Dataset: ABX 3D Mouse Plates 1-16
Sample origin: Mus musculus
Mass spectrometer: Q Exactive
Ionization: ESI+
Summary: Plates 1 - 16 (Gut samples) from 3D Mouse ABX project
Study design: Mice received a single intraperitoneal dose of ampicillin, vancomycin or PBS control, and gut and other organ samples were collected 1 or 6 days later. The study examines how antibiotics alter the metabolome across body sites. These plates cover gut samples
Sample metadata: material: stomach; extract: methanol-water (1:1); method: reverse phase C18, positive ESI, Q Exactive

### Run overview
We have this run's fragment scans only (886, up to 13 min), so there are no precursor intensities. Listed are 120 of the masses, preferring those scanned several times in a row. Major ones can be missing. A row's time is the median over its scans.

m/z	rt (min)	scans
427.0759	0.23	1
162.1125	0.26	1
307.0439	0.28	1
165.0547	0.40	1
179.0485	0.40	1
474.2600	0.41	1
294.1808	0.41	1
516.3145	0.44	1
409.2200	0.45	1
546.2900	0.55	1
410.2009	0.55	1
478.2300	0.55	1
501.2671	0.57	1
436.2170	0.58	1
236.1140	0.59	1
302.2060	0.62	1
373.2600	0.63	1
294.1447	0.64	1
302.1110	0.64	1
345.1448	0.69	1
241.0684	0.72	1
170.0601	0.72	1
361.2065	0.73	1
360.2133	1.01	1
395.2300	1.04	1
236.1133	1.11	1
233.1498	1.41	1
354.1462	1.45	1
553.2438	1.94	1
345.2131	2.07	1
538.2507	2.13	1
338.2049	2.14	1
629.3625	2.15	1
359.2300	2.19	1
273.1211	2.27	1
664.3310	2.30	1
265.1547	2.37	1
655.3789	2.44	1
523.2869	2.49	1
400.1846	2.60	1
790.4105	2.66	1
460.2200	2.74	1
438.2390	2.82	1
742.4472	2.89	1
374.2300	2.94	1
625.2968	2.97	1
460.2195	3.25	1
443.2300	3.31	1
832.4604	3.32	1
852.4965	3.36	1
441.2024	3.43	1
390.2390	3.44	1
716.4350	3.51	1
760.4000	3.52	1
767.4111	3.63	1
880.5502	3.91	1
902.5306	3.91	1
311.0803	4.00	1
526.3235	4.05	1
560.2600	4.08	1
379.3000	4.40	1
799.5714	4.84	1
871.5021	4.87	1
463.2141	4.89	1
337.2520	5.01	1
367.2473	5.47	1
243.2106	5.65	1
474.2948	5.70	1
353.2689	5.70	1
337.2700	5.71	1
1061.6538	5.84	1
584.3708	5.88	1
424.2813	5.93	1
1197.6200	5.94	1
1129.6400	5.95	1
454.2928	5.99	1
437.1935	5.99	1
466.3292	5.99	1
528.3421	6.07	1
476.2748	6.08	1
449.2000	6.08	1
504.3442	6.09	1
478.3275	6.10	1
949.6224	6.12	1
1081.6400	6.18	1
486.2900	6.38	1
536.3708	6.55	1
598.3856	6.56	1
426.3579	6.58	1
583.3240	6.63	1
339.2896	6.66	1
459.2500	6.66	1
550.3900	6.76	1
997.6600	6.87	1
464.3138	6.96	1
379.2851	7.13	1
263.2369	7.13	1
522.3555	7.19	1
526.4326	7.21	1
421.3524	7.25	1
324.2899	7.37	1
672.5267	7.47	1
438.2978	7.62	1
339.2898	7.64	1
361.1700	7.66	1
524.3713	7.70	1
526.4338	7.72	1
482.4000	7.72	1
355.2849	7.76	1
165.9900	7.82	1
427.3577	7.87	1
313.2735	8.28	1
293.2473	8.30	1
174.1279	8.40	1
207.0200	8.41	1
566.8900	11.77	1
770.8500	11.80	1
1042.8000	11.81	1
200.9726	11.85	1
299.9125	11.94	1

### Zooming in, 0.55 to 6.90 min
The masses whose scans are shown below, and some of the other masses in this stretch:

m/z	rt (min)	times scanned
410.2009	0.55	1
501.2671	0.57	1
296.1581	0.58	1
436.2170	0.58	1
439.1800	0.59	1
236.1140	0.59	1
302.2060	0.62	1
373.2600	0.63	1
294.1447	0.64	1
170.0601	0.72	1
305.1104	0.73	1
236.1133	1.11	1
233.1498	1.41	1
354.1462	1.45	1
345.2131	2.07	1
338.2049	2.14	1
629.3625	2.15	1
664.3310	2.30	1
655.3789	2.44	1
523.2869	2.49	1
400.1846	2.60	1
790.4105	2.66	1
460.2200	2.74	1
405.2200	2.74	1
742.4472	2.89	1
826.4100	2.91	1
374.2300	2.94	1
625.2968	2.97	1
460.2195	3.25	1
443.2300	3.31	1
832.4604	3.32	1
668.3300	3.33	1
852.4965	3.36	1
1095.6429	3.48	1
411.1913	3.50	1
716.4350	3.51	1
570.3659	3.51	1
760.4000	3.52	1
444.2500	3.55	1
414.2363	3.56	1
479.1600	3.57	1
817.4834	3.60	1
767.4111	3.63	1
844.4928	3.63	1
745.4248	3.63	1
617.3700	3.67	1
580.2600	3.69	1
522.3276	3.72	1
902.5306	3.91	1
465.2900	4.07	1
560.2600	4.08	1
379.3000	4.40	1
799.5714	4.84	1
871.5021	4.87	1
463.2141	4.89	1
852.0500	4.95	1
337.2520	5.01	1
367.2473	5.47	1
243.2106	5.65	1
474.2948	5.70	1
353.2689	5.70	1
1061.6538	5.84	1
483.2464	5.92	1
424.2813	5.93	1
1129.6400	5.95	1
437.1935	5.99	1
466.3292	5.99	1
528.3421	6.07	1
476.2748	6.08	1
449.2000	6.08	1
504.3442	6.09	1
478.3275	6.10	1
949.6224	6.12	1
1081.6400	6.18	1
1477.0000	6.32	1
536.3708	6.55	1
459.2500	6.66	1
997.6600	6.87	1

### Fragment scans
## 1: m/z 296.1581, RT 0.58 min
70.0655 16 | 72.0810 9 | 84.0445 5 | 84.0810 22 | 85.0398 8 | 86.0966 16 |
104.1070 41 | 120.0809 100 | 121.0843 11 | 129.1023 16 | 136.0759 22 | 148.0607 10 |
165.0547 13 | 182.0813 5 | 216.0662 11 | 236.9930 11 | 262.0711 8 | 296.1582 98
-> Likely formula C12H23N3O4 ([M+Na]+, ion C12H23N3NaO4+). This scan alone may not settle the call. (p = 0.81).
Peak assignments:
70.0655 C4H8N+
72.0810 C4H10N+
84.0445 C4H6NO+
84.0810 C5H10N+
85.0398 C3H5N2O+
86.0966 C5H12N+
104.1070 C5H14NO+
120.0809 C8H10N+
129.1023 C6H13N2O+
136.0759 C8H10NO+
148.0607 C5H10NO4+
165.0547 C9H9O3+
182.0813 C9H12NO3+
296.1582 precursor

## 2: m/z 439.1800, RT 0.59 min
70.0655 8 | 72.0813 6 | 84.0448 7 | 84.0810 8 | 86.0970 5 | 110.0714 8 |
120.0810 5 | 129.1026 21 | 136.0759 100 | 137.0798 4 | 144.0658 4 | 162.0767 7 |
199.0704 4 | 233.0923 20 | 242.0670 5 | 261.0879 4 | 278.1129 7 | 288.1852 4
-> Likely formula C19H26N4O8 ([M+H]+, ion C19H27N4O8+). (p = 0.85).
Peak assignments:
70.0655 C4H8N+
72.0813 C4H10N+
84.0448 C4H6NO+
84.0810 C5H10N+
86.0970 C5H12N+
110.0714 C5H8N3+
120.0810 C8H10N+
129.1026 C6H13N2O+
136.0759 C8H10NO+
162.0767 C6H12NO4+
233.0923 C12H13N2O3+
242.0670 C10H12NO6+
261.0879 C13H13N2O4+
278.1129 C13H16N3O4+

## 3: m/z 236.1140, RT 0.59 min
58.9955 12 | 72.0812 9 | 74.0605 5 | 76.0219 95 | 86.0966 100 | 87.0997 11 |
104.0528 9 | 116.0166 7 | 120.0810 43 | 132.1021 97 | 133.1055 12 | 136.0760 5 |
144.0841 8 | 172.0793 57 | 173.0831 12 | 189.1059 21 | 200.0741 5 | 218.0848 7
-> Likely formula C9H18N2O3S ([M+H]+, ion C9H19N2O3S+). The selected precursor is its M+1 isotope peak. (p = 0.93)

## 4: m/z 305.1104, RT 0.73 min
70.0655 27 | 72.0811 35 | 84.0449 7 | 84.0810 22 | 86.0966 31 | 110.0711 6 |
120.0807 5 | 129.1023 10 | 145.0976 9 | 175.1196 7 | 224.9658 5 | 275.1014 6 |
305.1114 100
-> Likely formula C13H18N2O5 ([M+Na]+, ion C13H18N2NaO5+). (p = 0.85).
Peak assignments:
70.0655 C4H8N+
72.0811 C4H10N+
84.0449 C4H6NO+
84.0810 C5H10N+
86.0966 C5H12N+
120.0807 C8H10N+
129.1023 C6H13N2O+
145.0976 C6H13N2O2+
275.1014 C12H16N2NaO4+ loss of CH2O
305.1114 precursor

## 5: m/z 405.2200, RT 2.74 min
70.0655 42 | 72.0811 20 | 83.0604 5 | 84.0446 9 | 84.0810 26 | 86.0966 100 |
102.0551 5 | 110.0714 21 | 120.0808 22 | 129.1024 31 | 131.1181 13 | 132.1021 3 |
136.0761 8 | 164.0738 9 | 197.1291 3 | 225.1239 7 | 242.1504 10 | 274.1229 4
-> By mass alone: 136.0761 C8H10NO+, 131.1181 C6H15N2O+, 129.1024 C6H13N2O+, 120.0808 C8H10N+, 110.0714 C5H8N3+, 102.0551 C4H8NO2+, 86.0966 C5H12N+, 84.0810 C5H10N+, 84.0446 C4H6NO+, 83.0604 C4H7N2+, 72.0811 C4H10N+, 70.0655 C4H8N+. Formula candidates: C22H33N2O3S+, score 0.12.

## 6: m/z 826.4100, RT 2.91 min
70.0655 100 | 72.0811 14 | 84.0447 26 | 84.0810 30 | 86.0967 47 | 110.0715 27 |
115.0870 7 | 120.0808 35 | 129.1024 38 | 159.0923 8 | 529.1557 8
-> By mass alone: 159.0923 C10H11N2+, 129.1024 C6H13N2O+, 120.0808 C8H10N+, 115.0870 C5H11N2O+, 110.0715 C5H8N3+, 86.0967 C5H12N+, 84.0810 C5H10N+, 84.0447 C4H6NO+, 72.0811 C4H10N+, 70.0655 C4H8N+.

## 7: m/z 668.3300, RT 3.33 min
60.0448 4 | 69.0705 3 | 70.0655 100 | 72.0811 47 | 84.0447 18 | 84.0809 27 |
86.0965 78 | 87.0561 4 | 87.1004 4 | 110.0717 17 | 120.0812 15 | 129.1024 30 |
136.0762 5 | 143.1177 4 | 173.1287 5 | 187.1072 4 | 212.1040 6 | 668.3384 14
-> By mass alone: 136.0762 C8H10NO+, 129.1024 C6H13N2O+, 120.0812 C8H10N+, 110.0717 C5H8N3+, 86.0965 C5H12N+, 84.0809 C5H10N+, 84.0447 C4H6NO+, 72.0811 C4H10N+, 70.0655 C4H8N+.

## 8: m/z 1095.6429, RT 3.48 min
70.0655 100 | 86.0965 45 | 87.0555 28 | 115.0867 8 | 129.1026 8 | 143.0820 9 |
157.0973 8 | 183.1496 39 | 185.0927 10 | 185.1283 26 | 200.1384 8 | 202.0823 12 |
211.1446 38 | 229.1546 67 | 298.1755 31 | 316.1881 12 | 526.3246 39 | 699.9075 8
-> By mass alone: 157.0973 C7H13N2O2+, 143.0820 C6H11N2O2+, 129.1026 C6H13N2O+, 115.0867 C5H11N2O+, 87.0555 C3H7N2O+, 86.0965 C5H12N+, 70.0655 C4H8N+.

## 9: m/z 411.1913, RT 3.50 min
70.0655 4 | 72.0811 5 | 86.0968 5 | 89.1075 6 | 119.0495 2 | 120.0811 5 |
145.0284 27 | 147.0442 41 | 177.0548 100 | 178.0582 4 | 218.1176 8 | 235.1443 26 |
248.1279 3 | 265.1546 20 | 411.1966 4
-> [M+H]+ of C23H26N2O5, probably COc1cc(C=CC(=O)NCCCCNC(=O)C=Cc2ccc(O)cc2)ccc1O. (p = 0.73). Likely class: Cinnamic acids and derivatives.
Possible structures for C23H26N2O5 [M+H]+ (probability):
COc1cc(C=CC(=O)NCCCCNC(=O)C=Cc2ccc(O)cc2)ccc1O, p=0.73
Coumaroyl feruloylputrescine, COc1cc(C=CC(=O)N(CCCCN)C(=O)C=Cc2ccc(O)cc2)ccc1O, p=0.04
something else, p=0.23
Peak assignments:
70.0655 C4H8N+
72.0811 C4H10N+
86.0968 C5H12N+
89.1075 C4H13N2+
120.0811 C8H10N+
145.0284 C9H5O2+
147.0442 C9H7O2+ coumaroyl acylium
177.0548 C10H9O3+ feruloyl acylium
218.1176 C13H16NO2+ (piece *CCCCNC(=O)C=Cc1ccc(O)cc1)
235.1443 C13H19N2O2+ (piece *NCCCCNC(=O)C=Cc1ccc(O)cc1)
265.1546 C14H21N2O3+
411.1966 precursor

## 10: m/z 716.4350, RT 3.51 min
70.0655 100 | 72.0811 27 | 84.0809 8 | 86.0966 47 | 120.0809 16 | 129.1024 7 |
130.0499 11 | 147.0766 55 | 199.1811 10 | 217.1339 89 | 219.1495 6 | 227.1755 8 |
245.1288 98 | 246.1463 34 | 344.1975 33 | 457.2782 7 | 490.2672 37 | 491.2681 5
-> Likely formula C36H57N7O8 ([M+H]+, ion C36H58N7O8+). (p = 0.89). Likely class: Polypeptides.
Peak assignments:
70.0655 C4H8N+
72.0811 C4H10N+
84.0809 C5H10N+
86.0966 C5H12N+
120.0809 C8H10N+
129.1024 C6H13N2O+
130.0499 C5H8NO3+
147.0766 C5H11N2O3+
199.1811 C11H23N2O+
217.1339 C13H17N2O+
219.1495 C13H19N2O+
227.1755 C12H23N2O2+
245.1288 C14H17N2O2+
246.1463 C11H16N7+
344.1975 C19H26N3O3+
457.2782 C20H37N6O6+
490.2672 C24H36N5O6+

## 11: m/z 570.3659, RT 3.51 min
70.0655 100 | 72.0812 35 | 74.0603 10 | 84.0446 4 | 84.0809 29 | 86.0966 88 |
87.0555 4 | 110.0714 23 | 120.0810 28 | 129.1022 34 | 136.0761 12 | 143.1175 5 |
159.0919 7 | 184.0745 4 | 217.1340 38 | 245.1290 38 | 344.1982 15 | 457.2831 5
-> By mass alone: 159.0919 C10H11N2+, 136.0761 C8H10NO+, 129.1022 C6H13N2O+, 120.0810 C8H10N+, 110.0714 C5H8N3+, 86.0966 C5H12N+, 84.0809 C5H10N+, 74.0603 C3H8NO+, 72.0812 C4H10N+, 70.0655 C4H8N+.

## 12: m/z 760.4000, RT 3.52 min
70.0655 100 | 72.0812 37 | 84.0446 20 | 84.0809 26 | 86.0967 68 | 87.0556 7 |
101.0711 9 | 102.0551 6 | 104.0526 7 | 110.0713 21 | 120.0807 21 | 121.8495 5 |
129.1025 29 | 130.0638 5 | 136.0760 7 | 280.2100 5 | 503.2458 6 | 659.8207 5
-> Elutes with scan 10, and the two masses fit one molecule, C36H57N7O8, as [M+H]+ there and [M+2Na-H]+ here. Without that clue: By mass alone: 136.0760 C8H10NO+, 129.1025 C6H13N2O+, 120.0807 C8H10N+, 110.0713 C5H8N3+, 102.0551 C4H8NO2+, 101.0711 C4H9N2O+, 87.0556 C3H7N2O+, 86.0967 C5H12N+, 84.0809 C5H10N+, 84.0446 C4H6NO+, 72.0812 C4H10N+, 70.0655 C4H8N+.

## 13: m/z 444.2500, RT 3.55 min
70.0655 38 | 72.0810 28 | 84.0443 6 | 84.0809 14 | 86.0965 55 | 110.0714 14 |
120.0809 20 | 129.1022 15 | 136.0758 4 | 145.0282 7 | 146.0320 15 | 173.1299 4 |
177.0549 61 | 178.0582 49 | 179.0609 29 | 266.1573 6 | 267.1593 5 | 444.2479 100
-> Best ion formula, uncertain: C24H34N3O5+. This ion alone may not settle the call. (p = 0.60).
Peak assignments:
70.0655 C4H8N+
72.0810 C4H10N+
84.0443 C4H6NO+
84.0809 C5H10N+
86.0965 C5H12N+
110.0714 C5H8N3+
120.0809 C8H10N+
129.1022 C6H13N2O+
136.0758 C8H10NO+
145.0282 C9H5O2+
177.0549 C10H9O3+
179.0609 C12H7N2+
267.1593 C15H23O4+
444.2479 precursor

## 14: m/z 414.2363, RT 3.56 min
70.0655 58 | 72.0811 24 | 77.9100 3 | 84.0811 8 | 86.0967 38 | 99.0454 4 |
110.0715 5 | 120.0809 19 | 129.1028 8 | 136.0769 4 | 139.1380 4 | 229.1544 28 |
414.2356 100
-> Best ion formula, uncertain: C18H32N5O6+. May be an in-source fragment. (p = 0.88).
Peak assignments:
70.0655 C4H8N+
72.0811 C4H10N+
84.0811 C5H10N+
86.0967 C5H12N+
110.0715 C5H8N3+
120.0809 C8H10N+
129.1028 C6H13N2O+
229.1544 C11H21N2O3+
414.2356 precursor

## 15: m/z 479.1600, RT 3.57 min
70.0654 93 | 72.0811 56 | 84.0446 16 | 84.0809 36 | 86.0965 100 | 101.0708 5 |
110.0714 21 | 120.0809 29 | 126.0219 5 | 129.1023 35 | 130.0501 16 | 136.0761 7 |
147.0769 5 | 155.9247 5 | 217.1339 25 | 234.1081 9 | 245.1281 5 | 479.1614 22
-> By mass alone: 147.0769 C5H11N2O3+, 136.0761 C8H10NO+, 130.0501 C5H8NO3+, 129.1023 C6H13N2O+, 120.0809 C8H10N+, 110.0714 C5H8N3+, 86.0965 C5H12N+, 84.0809 C5H10N+, 84.0446 C4H6NO+, 72.0811 C4H10N+, 70.0654 C4H8N+. Formula candidates: C21H27N4O7S+, score 0.24.

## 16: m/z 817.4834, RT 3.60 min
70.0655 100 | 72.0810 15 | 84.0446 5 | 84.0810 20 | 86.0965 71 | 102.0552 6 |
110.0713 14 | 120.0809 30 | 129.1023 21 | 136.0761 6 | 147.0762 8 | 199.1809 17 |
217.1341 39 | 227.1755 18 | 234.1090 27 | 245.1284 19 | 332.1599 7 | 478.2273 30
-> Best ion formula, uncertain: C40H65N8O10+. (p = 0.66).
Peak assignments:
70.0655 C4H8N+
72.0810 C4H10N+
84.0446 C4H6NO+
84.0810 C5H10N+
86.0965 C5H12N+
102.0552 C4H8NO2+
110.0713 C5H8N3+
120.0809 C8H10N+
129.1023 C6H13N2O+
136.0761 C8H10NO+
147.0762 C5H11N2O3+
199.1809 C11H23N2O+
217.1341 C13H17N2O+
227.1755 C12H23N2O2+
234.1090 C8H16N3O5+
245.1284 C14H17N2O2+
478.2273 C17H32N7O9+

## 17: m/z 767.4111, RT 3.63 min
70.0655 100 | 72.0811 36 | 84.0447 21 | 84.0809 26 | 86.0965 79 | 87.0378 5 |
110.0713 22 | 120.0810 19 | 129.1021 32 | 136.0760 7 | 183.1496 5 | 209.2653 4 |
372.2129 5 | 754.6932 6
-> By mass alone: 136.0760 C8H10NO+, 129.1021 C6H13N2O+, 120.0810 C8H10N+, 110.0713 C5H8N3+, 86.0965 C5H12N+, 84.0809 C5H10N+, 84.0447 C4H6NO+, 72.0811 C4H10N+, 70.0655 C4H8N+.

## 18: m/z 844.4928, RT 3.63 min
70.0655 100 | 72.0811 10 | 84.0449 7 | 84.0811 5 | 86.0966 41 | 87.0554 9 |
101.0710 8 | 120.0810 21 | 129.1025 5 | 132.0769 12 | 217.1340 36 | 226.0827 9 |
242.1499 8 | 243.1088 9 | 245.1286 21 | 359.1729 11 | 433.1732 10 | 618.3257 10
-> Best ion formula, uncertain: C41H66N9O10+. (p = 0.52).
Peak assignments:
70.0655 C4H8N+
72.0811 C4H10N+
84.0449 C4H6NO+
84.0811 C5H10N+
86.0966 C5H12N+
87.0554 C3H7N2O+
101.0710 C4H9N2O+
120.0810 C8H10N+
129.1025 C6H13N2O+
132.0769 C4H10N3O2+
217.1340 C13H17N2O+
226.0827 C9H12N3O4+
242.1499 C11H20N3O3+
243.1088 C9H15N4O4+
245.1286 C14H17N2O2+

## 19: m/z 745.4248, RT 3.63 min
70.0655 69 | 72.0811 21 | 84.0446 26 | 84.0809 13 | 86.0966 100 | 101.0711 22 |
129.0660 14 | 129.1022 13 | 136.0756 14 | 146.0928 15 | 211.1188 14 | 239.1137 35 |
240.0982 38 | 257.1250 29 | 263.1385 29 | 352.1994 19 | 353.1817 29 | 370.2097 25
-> Likely formula C36H56N8O9 ([M+H]+, ion C36H57N8O9+). (p = 0.81).
Peak assignments:
70.0655 C4H8N+
72.0811 C4H10N+
84.0446 C4H6NO+
84.0809 C5H10N+
86.0966 C5H12N+
101.0711 C4H9N2O+
129.0660 C5H9N2O2+
129.1022 C6H13N2O+
136.0756 C8H10NO+
146.0928 C5H12N3O2+
240.0982 C10H14N3O4+
257.1250 C10H17N4O4+
263.1385 C14H19N2O3+
352.1994 C16H26N5O4+
370.2097 C16H28N5O5+

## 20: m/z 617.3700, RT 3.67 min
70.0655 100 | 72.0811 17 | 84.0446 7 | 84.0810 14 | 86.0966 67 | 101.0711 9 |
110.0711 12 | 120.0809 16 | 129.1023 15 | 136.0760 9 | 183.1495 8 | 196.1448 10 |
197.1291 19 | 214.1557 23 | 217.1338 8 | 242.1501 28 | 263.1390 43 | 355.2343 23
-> By mass alone: 136.0760 C8H10NO+, 129.1023 C6H13N2O+, 120.0809 C8H10N+, 110.0711 C5H8N3+, 101.0711 C4H9N2O+, 86.0966 C5H12N+, 84.0810 C5H10N+, 84.0446 C4H6NO+, 72.0811 C4H10N+, 70.0655 C4H8N+. Formula candidates: C36H49N4O5+, score 0.10.

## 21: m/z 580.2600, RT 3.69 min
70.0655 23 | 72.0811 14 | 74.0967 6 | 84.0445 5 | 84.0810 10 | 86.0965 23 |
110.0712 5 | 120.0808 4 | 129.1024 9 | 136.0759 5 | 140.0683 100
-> By mass alone: 129.1024 C6H13N2O+, 86.0965 C5H12N+, 84.0810 C5H10N+, 74.0967 C4H12N+, 72.0811 C4H10N+, 70.0655 C4H8N+.

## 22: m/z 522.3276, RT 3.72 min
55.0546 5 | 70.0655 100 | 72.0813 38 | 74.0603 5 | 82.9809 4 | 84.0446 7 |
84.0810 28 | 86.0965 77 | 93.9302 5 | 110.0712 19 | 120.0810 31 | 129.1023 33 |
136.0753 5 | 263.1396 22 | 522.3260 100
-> By mass alone: 129.1023 C6H13N2O+, 120.0810 C8H10N+, 110.0712 C5H8N3+, 86.0965 C5H12N+, 84.0810 C5H10N+, 84.0446 C4H6NO+, 74.0603 C3H8NO+, 72.0813 C4H10N+, 70.0655 C4H8N+.

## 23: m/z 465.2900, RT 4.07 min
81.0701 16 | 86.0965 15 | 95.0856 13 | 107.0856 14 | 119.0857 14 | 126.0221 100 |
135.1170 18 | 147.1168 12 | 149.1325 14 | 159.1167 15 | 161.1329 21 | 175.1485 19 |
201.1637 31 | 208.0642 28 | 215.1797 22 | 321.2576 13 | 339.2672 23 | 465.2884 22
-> By mass alone: 161.1329 C12H17+, 159.1167 C12H15+, 149.1325 C11H17+, 147.1168 C11H15+, 135.1170 C10H15+, 119.0857 C9H11+, 107.0856 C8H11+, 95.0856 C7H11+, 86.0965 C5H12N+, 81.0701 C6H9+. Formula candidates: C32H37N2O+, score 0.41.

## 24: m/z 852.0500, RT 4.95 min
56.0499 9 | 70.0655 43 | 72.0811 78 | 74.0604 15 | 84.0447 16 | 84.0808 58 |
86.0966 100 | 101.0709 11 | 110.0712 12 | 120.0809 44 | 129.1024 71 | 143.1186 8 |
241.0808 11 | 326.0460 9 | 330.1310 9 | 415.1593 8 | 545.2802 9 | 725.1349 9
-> By mass alone: 143.1186 C7H15N2O+, 129.1024 C6H13N2O+, 120.0809 C8H10N+, 110.0712 C5H8N3+, 101.0709 C4H9N2O+, 86.0966 C5H12N+, 84.0808 C5H10N+, 84.0447 C4H6NO+, 74.0604 C3H8NO+, 72.0811 C4H10N+, 70.0655 C4H8N+, 56.0499 C3H6N+.

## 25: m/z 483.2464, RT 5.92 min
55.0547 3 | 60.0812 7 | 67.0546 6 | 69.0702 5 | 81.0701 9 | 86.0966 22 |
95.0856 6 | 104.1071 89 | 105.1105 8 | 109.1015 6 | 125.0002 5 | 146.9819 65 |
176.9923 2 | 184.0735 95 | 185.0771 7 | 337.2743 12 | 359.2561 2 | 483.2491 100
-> By mass alone: 109.1015 C8H13+, 104.1071 C5H14NO+, 95.0856 C7H11+, 86.0966 C5H12N+, 81.0701 C6H9+, 69.0702 C5H9+, 67.0546 C5H7+, 60.0812 C3H10N+.

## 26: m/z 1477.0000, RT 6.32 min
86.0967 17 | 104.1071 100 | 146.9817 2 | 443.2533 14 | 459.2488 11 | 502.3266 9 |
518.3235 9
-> By mass alone: 104.1071 C5H14NO+, 86.0967 C5H12N+.

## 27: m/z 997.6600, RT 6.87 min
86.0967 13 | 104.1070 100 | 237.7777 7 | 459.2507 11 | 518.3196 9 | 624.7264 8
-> By mass alone: 104.1070 C5H14NO+, 86.0967 C5H12N+.

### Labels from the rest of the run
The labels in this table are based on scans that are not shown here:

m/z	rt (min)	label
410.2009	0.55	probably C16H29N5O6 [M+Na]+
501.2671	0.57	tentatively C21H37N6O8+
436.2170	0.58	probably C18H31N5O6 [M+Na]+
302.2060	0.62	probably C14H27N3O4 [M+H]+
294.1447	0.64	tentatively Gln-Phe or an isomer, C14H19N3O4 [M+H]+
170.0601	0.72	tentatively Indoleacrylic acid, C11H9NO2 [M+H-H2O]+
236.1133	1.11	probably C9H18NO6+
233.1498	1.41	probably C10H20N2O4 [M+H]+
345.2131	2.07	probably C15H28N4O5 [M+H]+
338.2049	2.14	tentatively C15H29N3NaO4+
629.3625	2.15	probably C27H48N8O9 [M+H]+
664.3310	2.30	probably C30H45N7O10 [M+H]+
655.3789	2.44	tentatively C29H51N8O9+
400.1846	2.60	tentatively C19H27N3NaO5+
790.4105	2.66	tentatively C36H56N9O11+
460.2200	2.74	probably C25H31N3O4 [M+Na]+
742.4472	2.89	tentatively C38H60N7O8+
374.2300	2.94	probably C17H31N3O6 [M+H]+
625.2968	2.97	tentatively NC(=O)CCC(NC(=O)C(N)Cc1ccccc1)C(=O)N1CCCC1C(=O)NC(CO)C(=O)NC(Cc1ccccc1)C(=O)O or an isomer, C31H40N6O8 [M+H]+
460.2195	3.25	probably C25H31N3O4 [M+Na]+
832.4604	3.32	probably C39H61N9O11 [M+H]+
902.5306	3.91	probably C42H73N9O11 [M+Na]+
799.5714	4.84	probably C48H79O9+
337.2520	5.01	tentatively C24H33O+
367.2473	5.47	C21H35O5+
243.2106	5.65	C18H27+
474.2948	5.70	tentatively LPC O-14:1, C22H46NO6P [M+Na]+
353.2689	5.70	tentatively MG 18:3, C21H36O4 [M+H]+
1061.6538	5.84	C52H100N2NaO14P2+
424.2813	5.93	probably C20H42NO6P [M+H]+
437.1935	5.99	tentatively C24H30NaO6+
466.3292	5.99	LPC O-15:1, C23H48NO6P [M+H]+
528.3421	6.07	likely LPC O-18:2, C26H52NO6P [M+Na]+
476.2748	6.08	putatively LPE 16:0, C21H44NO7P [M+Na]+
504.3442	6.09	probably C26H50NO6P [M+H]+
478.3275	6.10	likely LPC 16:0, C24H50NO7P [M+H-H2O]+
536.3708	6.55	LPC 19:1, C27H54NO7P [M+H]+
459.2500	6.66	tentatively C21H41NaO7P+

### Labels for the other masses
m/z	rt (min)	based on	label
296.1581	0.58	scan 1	probably C12H23N3O4 [M+Na]+
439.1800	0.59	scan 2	probably C19H26N4O8 [M+H]+
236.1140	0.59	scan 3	perhaps an isotope peak of C9H19N2O3S+
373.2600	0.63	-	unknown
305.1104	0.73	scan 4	probably C13H18N2O5 [M+Na]+
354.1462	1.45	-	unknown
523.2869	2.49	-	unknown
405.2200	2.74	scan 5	unknown
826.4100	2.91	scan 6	unknown
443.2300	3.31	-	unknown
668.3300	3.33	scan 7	unknown
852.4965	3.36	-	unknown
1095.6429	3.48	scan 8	unknown
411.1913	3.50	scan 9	likely COc1cc(C=CC(=O)NCCCCNC(=O)C=Cc2ccc(O)cc2)ccc1O, C23H26N2O5 [M+H]+
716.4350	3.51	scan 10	probably C36H57N7O8 [M+H]+
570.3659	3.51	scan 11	unknown
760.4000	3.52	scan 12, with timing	probably [M+2Na-H]+ of the molecule that gives 716.4350 (C36H57N7O8)
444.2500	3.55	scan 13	tentatively C24H34N3O5+
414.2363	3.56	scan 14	tentatively C18H32N5O6+
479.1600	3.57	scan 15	unknown
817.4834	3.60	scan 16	tentatively C40H65N8O10+
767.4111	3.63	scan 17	unknown
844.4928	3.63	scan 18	tentatively C41H66N9O10+
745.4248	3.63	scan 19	probably C36H56N8O9 [M+H]+
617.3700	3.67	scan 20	unknown
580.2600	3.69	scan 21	unknown
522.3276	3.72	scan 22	unknown
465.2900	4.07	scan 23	unknown
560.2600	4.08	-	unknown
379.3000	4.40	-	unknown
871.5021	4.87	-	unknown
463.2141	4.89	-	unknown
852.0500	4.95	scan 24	unknown
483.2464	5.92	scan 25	unknown
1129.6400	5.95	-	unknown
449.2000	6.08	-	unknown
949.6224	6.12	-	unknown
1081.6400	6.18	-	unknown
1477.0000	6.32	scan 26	unknown
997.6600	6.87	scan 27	unknown

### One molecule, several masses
- At 3.51 min, 2 masses probably come from one molecule, C36H57N7O8: 716.4350 [M+H]+ and 760.4000 [M+2Na-H]+.